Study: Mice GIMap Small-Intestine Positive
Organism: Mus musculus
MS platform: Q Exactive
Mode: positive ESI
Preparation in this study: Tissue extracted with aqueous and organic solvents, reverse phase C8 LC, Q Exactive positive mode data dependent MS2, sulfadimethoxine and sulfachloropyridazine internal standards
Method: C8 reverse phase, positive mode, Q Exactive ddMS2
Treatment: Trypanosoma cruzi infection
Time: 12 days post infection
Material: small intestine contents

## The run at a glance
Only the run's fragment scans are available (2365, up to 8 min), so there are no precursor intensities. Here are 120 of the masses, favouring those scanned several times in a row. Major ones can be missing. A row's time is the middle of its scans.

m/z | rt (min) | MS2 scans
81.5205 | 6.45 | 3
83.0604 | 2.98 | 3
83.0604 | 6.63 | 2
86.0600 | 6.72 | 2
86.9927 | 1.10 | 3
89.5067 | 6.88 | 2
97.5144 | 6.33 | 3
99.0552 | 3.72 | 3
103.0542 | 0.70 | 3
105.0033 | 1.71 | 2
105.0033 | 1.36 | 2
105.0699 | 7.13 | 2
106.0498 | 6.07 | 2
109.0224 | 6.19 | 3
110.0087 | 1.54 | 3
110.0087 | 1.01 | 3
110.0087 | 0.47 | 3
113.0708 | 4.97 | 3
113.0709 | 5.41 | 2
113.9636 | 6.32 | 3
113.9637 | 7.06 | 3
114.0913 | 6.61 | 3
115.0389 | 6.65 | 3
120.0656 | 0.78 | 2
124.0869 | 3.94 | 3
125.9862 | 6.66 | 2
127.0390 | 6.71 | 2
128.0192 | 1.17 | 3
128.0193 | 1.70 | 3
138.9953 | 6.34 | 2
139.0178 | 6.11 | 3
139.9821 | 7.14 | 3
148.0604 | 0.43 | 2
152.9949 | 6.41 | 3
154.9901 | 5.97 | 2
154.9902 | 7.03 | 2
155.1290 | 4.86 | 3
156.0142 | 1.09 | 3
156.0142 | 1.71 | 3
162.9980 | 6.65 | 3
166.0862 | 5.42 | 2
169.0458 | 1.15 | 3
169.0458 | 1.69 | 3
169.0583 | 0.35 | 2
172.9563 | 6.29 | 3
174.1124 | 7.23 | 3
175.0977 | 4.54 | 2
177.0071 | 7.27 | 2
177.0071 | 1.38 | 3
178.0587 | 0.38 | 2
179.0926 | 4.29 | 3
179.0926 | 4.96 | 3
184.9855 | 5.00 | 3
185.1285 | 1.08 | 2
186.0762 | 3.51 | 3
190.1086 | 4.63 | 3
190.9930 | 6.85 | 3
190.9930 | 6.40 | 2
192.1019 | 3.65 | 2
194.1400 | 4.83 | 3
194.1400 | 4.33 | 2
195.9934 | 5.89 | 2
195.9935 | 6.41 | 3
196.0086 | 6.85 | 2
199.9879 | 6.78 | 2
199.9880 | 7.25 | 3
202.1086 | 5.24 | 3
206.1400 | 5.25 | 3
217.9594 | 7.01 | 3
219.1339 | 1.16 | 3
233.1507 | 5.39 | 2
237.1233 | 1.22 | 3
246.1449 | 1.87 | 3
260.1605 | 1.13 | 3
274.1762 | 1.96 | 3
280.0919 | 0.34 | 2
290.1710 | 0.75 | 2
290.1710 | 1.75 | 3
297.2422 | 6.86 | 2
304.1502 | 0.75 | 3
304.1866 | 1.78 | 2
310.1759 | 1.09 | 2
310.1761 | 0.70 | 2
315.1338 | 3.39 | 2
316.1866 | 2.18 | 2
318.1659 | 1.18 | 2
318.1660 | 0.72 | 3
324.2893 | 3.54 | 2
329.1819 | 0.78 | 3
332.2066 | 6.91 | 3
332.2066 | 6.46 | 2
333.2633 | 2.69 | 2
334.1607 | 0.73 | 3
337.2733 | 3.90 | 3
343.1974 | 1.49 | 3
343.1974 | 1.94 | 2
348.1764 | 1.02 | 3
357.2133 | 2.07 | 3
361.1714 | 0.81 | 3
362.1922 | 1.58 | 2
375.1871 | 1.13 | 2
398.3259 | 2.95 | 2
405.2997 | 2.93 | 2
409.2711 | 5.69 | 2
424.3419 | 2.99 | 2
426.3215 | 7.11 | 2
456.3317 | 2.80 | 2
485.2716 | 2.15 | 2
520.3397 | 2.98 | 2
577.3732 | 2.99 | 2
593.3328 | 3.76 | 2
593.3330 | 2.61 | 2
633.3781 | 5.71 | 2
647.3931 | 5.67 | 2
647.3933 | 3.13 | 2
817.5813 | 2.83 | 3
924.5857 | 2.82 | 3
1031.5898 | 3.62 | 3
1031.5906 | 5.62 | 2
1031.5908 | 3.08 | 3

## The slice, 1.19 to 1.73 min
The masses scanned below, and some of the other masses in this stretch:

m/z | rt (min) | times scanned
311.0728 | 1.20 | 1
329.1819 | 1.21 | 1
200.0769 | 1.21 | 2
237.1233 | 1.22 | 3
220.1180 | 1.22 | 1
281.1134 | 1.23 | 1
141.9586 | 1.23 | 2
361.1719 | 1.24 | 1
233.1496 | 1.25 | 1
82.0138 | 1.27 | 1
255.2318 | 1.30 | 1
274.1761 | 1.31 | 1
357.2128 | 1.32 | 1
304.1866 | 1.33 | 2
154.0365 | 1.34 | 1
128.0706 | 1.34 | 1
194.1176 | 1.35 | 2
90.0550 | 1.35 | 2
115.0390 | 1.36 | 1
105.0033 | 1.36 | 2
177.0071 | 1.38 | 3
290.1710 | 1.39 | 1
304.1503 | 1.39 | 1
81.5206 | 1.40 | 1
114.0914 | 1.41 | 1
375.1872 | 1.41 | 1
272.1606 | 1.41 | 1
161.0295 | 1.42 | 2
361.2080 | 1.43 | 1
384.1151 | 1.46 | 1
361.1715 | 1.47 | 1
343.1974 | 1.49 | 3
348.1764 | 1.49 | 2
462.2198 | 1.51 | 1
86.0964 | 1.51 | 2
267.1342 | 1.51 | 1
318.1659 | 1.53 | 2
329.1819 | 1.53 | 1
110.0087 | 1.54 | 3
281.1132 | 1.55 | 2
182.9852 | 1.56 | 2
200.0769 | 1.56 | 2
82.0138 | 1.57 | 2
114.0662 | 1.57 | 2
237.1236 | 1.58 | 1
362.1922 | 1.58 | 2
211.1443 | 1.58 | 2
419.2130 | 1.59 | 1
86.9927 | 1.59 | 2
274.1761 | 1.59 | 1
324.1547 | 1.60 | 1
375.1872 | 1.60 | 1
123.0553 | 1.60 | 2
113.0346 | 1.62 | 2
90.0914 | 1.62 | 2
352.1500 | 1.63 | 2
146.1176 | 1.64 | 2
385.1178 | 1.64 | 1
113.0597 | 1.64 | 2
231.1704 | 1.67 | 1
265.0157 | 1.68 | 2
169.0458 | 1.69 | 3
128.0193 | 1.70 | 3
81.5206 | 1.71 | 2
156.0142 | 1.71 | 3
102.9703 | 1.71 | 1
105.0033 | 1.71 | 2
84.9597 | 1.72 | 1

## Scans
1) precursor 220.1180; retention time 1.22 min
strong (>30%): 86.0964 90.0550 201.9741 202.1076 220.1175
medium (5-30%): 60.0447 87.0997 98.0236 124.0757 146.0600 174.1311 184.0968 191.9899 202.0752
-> [M+H]+ of C9H17NO5; best candidate, uncertain: pantothenic acid, CC(C)(CO)C(O)C(=O)NCCC(=O)O. Confidence 0.58.
Annotated peaks: m/z 60.0447 C2H6NO+; m/z 86.0964 C5H12N+; m/z 90.0550 C3H8NO2+; m/z 98.0236 C4H4NO2+; m/z 124.0757 C7H10NO+; m/z 184.0968 C9H14NO3+; m/z 202.1076 C9H16NO4+; m/z 220.1175 C9H18NO5+ (precursor)
Possible structures for C9H17NO5 [M+H]+ (probability): 0.58 pantothenic acid, CC(C)(CO)C(O)C(=O)NCCC(=O)O; 0.03 COC(=O)CNC(=O)C(O)C(C)(C)CO; 0.39 none of these

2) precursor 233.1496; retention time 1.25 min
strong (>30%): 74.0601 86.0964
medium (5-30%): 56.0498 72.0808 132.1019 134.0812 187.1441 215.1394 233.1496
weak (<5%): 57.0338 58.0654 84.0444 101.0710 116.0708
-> Likely formula C10H20N2O4 ([M+H]+, ion C10H21N2O4+). Confidence 0.98. Class: Carboxylic acids and derivatives.
Annotated peaks: m/z 56.0498 C3H6N+; m/z 72.0808 C4H10N+; m/z 74.0601 C3H8NO+; m/z 86.0964 C5H12N+; m/z 132.1019 C6H14NO2+; m/z 134.0812 C5H12NO3+; m/z 187.1441 C9H19N2O2+; m/z 215.1394 C10H19N2O3+; m/z 233.1496 C10H21N2O4+ (precursor)

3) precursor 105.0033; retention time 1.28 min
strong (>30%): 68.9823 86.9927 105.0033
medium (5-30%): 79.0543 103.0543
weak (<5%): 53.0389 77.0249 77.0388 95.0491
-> Precursor loses H2O to 86.9927, 2 H2O to 68.9823.

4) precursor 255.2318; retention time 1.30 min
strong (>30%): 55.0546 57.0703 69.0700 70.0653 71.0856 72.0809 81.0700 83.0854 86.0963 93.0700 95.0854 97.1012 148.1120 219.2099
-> Precursor loses 2 H2O to 219.2099. By mass alone: 97.1012 C7H13+, 95.0854 C7H11+, 83.0854 C6H11+, 81.0700 C6H9+, 71.0856 C5H11+, 69.0700 C5H9+, 57.0703 C4H9+, 55.0546 C4H7+.

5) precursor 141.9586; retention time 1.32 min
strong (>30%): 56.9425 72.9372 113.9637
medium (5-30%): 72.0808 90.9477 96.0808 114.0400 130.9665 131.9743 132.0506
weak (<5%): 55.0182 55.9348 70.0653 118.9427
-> Likely inorganic or metal-containing ion. Confidence 0.80.

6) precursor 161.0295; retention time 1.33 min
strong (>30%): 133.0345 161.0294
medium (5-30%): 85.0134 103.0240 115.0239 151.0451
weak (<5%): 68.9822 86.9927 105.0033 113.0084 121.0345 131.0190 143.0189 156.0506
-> Reads as magnesium adduct ion (MgC4H9O5+). Confidence 0.59.

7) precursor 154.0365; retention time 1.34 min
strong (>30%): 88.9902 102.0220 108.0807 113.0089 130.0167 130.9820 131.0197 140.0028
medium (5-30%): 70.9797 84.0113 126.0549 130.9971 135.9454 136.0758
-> No annotation.

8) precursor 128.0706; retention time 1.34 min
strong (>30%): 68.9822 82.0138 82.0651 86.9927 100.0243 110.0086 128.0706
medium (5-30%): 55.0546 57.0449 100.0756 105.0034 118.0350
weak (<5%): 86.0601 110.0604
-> Likely formula C6H9NO2 ([M+H]+, ion C6H10NO2+). Some main peaks are unassigned, so the spectrum may be mixed.

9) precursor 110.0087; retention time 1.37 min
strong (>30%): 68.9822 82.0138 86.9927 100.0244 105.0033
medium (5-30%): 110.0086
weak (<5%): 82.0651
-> Reads as magnesium adduct ion (MgC3H4NO2+). Confidence 0.97.

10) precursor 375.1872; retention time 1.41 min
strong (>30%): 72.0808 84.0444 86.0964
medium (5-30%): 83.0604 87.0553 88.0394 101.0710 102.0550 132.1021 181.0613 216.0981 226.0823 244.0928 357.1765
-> Tentatively Asn-Glu-Ile, CCC(C)C(NC(=O)C(CCC(=O)O)NC(=O)C(N)CC(N)=O)C(=O)O or a related isomer (C15H26N4O7, [M+H]+). Confidence 0.51.
Annotated peaks: m/z 72.0808 C4H10N+; m/z 83.0604 C4H7N2+; m/z 84.0444 C4H6NO+; m/z 86.0964 C5H12N+; m/z 87.0553 C3H7N2O+; m/z 88.0394 C3H6NO2+; m/z 101.0710 C4H9N2O+; m/z 102.0550 C4H8NO2+; m/z 132.1021 C6H14NO2+; m/z 181.0613 C8H9N2O3+; m/z 216.0981 C8H14N3O4+; m/z 226.0823 C9H12N3O4+; m/z 244.0928 C9H14N3O5+; m/z 357.1765 C15H25N4O6+

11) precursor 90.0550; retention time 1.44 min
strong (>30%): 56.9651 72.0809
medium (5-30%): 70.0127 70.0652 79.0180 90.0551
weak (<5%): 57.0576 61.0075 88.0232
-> The ion is C3H8NO2+. Some main peaks are unassigned, so the spectrum may be mixed.

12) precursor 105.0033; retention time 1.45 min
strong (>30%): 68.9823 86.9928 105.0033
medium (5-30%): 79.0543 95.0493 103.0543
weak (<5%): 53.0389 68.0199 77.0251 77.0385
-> Precursor loses H2O to 86.9928, 2 H2O to 68.9823.

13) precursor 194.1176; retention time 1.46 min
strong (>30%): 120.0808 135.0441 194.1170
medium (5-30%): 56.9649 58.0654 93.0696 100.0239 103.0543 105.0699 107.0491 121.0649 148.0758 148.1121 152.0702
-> Likely formula C11H15NO2 ([M+H]+, ion C11H16NO2+). Confidence 0.82.
Annotated peaks: m/z 58.0654 C3H8N+; m/z 93.0696 C7H9+; m/z 103.0543 C8H7+; m/z 105.0699 C8H9+; m/z 107.0491 C7H7O+; m/z 120.0808 C8H10N+; m/z 121.0649 C8H9O+; m/z 135.0441 C8H7O2+; m/z 148.0758 C9H10NO+; m/z 148.1121 C10H14N+; m/z 152.0702 C8H10NO2+; m/z 194.1170 C11H16NO2+ (precursor)

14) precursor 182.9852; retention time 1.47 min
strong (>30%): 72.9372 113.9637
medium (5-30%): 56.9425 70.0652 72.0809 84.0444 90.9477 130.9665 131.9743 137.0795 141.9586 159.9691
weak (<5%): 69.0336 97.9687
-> Likely inorganic or metal-containing ion. Confidence 0.80.

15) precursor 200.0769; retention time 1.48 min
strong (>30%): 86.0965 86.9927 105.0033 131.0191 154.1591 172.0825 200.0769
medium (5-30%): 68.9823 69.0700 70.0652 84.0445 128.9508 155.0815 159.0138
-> Precursor loses CO to 172.0825.

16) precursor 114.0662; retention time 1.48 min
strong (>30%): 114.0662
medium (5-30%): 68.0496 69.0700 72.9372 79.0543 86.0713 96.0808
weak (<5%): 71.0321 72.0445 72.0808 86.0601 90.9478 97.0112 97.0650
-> The ion is C4H8N3O+.

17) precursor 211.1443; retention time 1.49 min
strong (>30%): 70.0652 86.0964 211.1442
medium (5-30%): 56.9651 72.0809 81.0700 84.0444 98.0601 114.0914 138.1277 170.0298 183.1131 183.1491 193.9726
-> [M+H]+ of C11H18N2O2; probably Cyclo(proline-leucine), CC(C)CC1NC(=O)C2CCCN2C1=O or a near isomer. Confidence 0.86. Class: Carboxylic acids and derivatives.
Annotated peaks: m/z 70.0652 C4H8N+; m/z 72.0809 C4H10N+; m/z 81.0700 C6H9+; m/z 84.0444 C4H6NO+; m/z 86.0964 C5H12N+; m/z 98.0601 C5H8NO+; m/z 114.0914 C6H12NO+; m/z 138.1277 C9H16N+; m/z 183.1131 C9H15N2O2+; m/z 183.1491 C10H19N2O+; m/z 211.1442 C11H19N2O2+ (precursor)
Possible structures for C11H18N2O2 [M+H]+ (probability): 0.35 Cyclo(proline-leucine), CC(C)CC1NC(=O)C2CCCN2C1=O; 0.65 none of these

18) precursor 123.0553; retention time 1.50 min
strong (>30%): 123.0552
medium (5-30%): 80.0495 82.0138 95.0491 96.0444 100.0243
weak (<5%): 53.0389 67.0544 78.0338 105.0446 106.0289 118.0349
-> [M+H]+ of C6H6N2O; best candidate, uncertain: Nicotinamide, NC(=O)c1cccnc1. Confidence 0.68. Class: Pyridines and derivatives.
Annotated peaks: m/z 53.0389 C4H5+; m/z 78.0338 C5H4N+; m/z 80.0495 C5H6N+; m/z 96.0444 C5H6NO+; m/z 106.0289 C6H4NO+; m/z 123.0552 C6H7N2O+ (precursor)
Possible structures for C6H6N2O [M+H]+ (probability): 0.68 Nicotinamide, NC(=O)c1cccnc1; 0.04 Isonicotinamide, NC(=O)c1ccncc1; 0.28 none of these

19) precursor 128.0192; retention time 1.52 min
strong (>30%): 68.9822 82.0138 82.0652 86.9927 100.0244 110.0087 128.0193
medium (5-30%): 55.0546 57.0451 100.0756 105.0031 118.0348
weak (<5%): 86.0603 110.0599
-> Precursor loses H2O to 110.0087, CO to 100.0244, CH2O2 to 82.0138. By mass alone: 57.0451 C2H5N2+.

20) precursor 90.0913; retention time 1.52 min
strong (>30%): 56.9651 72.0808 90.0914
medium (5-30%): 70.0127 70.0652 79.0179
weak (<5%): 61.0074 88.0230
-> The ion is C4H12NO+. Some main peaks are unassigned, so the spectrum may be mixed.

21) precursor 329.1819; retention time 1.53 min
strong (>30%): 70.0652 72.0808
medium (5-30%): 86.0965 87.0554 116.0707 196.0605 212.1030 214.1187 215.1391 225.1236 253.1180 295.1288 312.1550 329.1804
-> Tentatively Asn-Pro-Val, CC(C)C(NC(=O)C1CCCN1C(=O)C(N)CC(N)=O)C(=O)O or a related isomer (C14H24N4O5, [M+H]+). Confidence 0.70.
Annotated peaks: m/z 70.0652 C4H8N+; m/z 72.0808 C4H10N+; m/z 86.0965 C5H12N+; m/z 87.0554 C3H7N2O+; m/z 116.0707 C5H10NO2+; m/z 196.0605 C9H10NO4+; m/z 212.1030 C9H14N3O3+; m/z 214.1187 C9H16N3O3+; m/z 215.1391 C10H19N2O3+; m/z 225.1236 C11H17N2O3+; m/z 253.1180 C12H17N2O4+; m/z 312.1550 C14H22N3O5+; m/z 329.1804 C14H25N4O5+ (precursor)

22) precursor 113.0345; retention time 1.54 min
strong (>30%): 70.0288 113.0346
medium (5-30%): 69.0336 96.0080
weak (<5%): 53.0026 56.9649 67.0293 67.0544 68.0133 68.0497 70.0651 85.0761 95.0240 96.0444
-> Tentatively Uracil, O=c1cc[nH]c(=O)[nH]1 or a related isomer (C4H4N2O2, [M+H]+). Confidence 0.58. Class: Diazines.
Annotated peaks: m/z 70.0288 C3H4NO+; m/z 95.0240 C4H3N2O+; m/z 96.0080 C4H2NO2+; m/z 113.0346 C4H5N2O2+ (precursor)
Possible structures for C4H4N2O2 [M+H]+ (probability): 0.40 Uracil, O=c1cc[nH]c(=O)[nH]1; 0.60 none of these

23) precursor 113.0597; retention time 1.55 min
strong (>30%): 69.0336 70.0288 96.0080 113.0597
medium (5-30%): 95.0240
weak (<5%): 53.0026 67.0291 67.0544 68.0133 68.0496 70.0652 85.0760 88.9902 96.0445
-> Likely formula C6H8O2 ([M+H]+, ion C6H9O2+).

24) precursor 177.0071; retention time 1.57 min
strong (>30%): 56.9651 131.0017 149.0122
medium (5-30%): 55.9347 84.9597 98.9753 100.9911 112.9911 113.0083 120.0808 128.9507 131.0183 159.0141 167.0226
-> Likely metal adduct ion. Confidence 0.73.

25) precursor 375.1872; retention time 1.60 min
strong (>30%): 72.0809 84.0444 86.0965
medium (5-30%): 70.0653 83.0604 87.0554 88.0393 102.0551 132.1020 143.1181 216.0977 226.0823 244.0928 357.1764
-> Tentatively Asn-Glu-Ile, CCC(C)C(NC(=O)C(CCC(=O)O)NC(=O)C(N)CC(N)=O)C(=O)O or a related isomer (C15H26N4O7, [M+H]+). Confidence 0.52. Class: Polypeptides.
Annotated peaks: m/z 70.0653 C4H8N+; m/z 72.0809 C4H10N+; m/z 83.0604 C4H7N2+; m/z 84.0444 C4H6NO+; m/z 86.0965 C5H12N+; m/z 87.0554 C3H7N2O+; m/z 88.0393 C3H6NO2+; m/z 102.0551 C4H8NO2+; m/z 132.1020 C6H14NO2+; m/z 143.1181 C7H15N2O+; m/z 216.0977 C8H14N3O4+; m/z 226.0823 C9H12N3O4+; m/z 244.0928 C9H14N3O5+; m/z 357.1764 C15H25N4O6+
Possible structures for C15H26N4O7 [M+H]+ (probability): 0.34 Asn-Glu-Ile, CCC(C)C(NC(=O)C(CCC(=O)O)NC(=O)C(N)CC(N)=O)C(=O)O; 0.03 Asn-Glu-Leu, CC(C)CC(NC(=O)C(CCC(=O)O)NC(=O)C(N)CC(N)=O)C(=O)O; 0.63 none of these

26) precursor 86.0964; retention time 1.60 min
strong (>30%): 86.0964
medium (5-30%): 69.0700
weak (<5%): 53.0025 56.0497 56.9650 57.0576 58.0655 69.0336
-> Likely formula C5H11N ([M+H]+, ion C5H12N+). Confidence 0.80.
Annotated peaks: m/z 56.0497 C3H6N+; m/z 58.0655 C3H8N+; m/z 69.0700 C5H9+; m/z 86.0964 C5H12N+ (precursor)
Possible structures for C5H11N [M+H]+ (probability): 0.05 pentan-2-imine, CCCC(C)=N; 0.05 Piperidine, C1CCNCC1; 0.90 none of these

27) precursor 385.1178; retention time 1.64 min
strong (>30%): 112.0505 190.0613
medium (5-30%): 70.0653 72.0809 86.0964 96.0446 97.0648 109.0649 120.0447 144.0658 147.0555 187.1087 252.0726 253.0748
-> [M+H]+ of C14H17N5O8; best candidate, uncertain: S-N6-succinyladenosine, O=C(O)CC(Nc1ncnc2c1ncn2C1OC(CO)C(O)C1O)C(=O)O. The selected precursor is its M+1 isotope peak. Confidence 0.67.

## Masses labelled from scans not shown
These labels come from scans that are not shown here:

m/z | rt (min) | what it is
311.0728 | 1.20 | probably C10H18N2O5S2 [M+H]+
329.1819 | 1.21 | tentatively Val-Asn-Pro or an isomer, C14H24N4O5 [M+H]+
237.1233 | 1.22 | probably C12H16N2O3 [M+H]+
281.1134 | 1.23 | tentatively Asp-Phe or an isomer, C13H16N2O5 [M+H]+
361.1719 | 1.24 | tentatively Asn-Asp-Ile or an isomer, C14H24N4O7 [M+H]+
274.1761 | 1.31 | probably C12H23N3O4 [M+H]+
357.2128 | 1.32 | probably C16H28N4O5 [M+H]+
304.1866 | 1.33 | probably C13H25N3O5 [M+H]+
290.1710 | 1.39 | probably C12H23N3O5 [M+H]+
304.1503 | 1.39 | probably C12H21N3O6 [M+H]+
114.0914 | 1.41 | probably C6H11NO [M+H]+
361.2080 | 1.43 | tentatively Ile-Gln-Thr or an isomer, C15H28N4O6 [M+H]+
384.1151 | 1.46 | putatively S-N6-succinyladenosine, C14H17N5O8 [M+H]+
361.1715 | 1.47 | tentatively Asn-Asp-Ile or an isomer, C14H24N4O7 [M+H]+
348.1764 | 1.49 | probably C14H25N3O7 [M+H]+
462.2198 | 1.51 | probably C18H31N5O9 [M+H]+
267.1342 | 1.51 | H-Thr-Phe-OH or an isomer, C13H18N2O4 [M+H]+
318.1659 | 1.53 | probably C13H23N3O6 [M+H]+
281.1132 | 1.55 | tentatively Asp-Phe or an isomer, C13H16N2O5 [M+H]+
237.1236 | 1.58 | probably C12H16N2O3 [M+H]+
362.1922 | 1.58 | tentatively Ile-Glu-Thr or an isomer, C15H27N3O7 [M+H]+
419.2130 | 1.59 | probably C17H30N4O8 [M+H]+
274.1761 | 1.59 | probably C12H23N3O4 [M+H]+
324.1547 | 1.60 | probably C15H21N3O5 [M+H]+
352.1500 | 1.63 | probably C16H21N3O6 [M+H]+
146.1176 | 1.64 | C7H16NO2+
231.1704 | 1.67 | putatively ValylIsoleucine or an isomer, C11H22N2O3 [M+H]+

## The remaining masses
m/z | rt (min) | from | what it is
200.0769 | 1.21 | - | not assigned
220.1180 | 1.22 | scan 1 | tentatively pantothenic acid, C9H17NO5 [M+H]+
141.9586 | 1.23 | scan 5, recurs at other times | probably an inorganic or metal-containing ion (perhaps background, or a peak's tail)
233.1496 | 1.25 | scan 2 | probably C10H20N2O4 [M+H]+
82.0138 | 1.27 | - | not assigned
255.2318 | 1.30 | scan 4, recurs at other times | not assigned (perhaps background, or a peak's tail)
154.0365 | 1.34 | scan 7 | not assigned
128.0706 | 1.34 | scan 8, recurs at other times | probably C6H9NO2 [M+H]+ (the spectrum may be mixed) (perhaps background, or a peak's tail)
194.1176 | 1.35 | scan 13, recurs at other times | probably C11H15NO2 [M+H]+ (perhaps background, or a peak's tail)
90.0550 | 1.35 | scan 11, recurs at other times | probably C3H8NO2+ (the spectrum may be mixed) (perhaps background, or a peak's tail)
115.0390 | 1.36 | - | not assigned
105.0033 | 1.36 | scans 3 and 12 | not assigned
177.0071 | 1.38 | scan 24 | probably a metal adduct ion
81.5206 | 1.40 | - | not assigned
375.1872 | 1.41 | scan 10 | tentatively Asn-Glu-Ile or an isomer, C15H26N4O7 [M+H]+
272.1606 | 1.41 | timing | probably [M+H-H2O]+ of the molecule that gives 290.1710 (C12H23N3O5)
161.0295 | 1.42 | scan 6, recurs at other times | probably a magnesium adduct ion (perhaps background, or a peak's tail)
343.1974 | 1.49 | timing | probably [M+H-H2O]+ of the molecule that gives 361.2080 (tentatively Ile-Gln-Thr or an isomer)
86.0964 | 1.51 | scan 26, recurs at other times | probably C5H11N [M+H]+ (perhaps background, or a peak's tail)
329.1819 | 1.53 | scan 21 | tentatively Asn-Pro-Val or an isomer, C14H24N4O5 [M+H]+
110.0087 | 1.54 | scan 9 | probably a magnesium adduct ion
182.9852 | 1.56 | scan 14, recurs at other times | probably an inorganic or metal-containing ion (perhaps background, or a peak's tail)
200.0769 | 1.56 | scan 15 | not assigned
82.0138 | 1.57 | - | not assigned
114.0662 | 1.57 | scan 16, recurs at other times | probably C4H8N3O+ (perhaps background, or a peak's tail)
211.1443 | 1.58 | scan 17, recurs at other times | likely Cyclo(proline-leucine) or an isomer, C11H18N2O2 [M+H]+ (perhaps background, or a peak's tail)
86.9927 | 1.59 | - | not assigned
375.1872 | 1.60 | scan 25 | tentatively Asn-Glu-Ile or an isomer, C15H26N4O7 [M+H]+
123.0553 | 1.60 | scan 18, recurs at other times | tentatively Nicotinamide, C6H6N2O [M+H]+ (perhaps background, or a peak's tail)
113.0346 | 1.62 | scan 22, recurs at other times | tentatively Uracil or an isomer, C4H4N2O2 [M+H]+ (perhaps background, or a peak's tail)
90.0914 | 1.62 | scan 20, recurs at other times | probably C4H12NO+ (the spectrum may be mixed) (perhaps background, or a peak's tail)
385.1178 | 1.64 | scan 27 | perhaps an isotope peak of C14H18N5O8+
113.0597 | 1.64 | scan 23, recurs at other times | probably C6H8O2 [M+H]+ (perhaps background, or a peak's tail)
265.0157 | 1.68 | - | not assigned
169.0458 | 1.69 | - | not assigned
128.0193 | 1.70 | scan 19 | not assigned
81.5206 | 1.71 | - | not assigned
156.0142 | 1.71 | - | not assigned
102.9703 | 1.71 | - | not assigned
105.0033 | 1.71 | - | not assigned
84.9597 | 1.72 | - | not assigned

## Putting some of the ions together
- At 1.39 min, 2 masses probably come from one molecule, C12H23N3O5: 290.1710 [M+H]+ and 272.1606 [M+H-H2O]+.
- At 1.43 min, 2 masses probably come from one molecule, tentatively Ile-Gln-Thr or an isomer (C15H28N4O6): 361.2080 [M+H]+ and 343.1974 [M+H-H2O]+.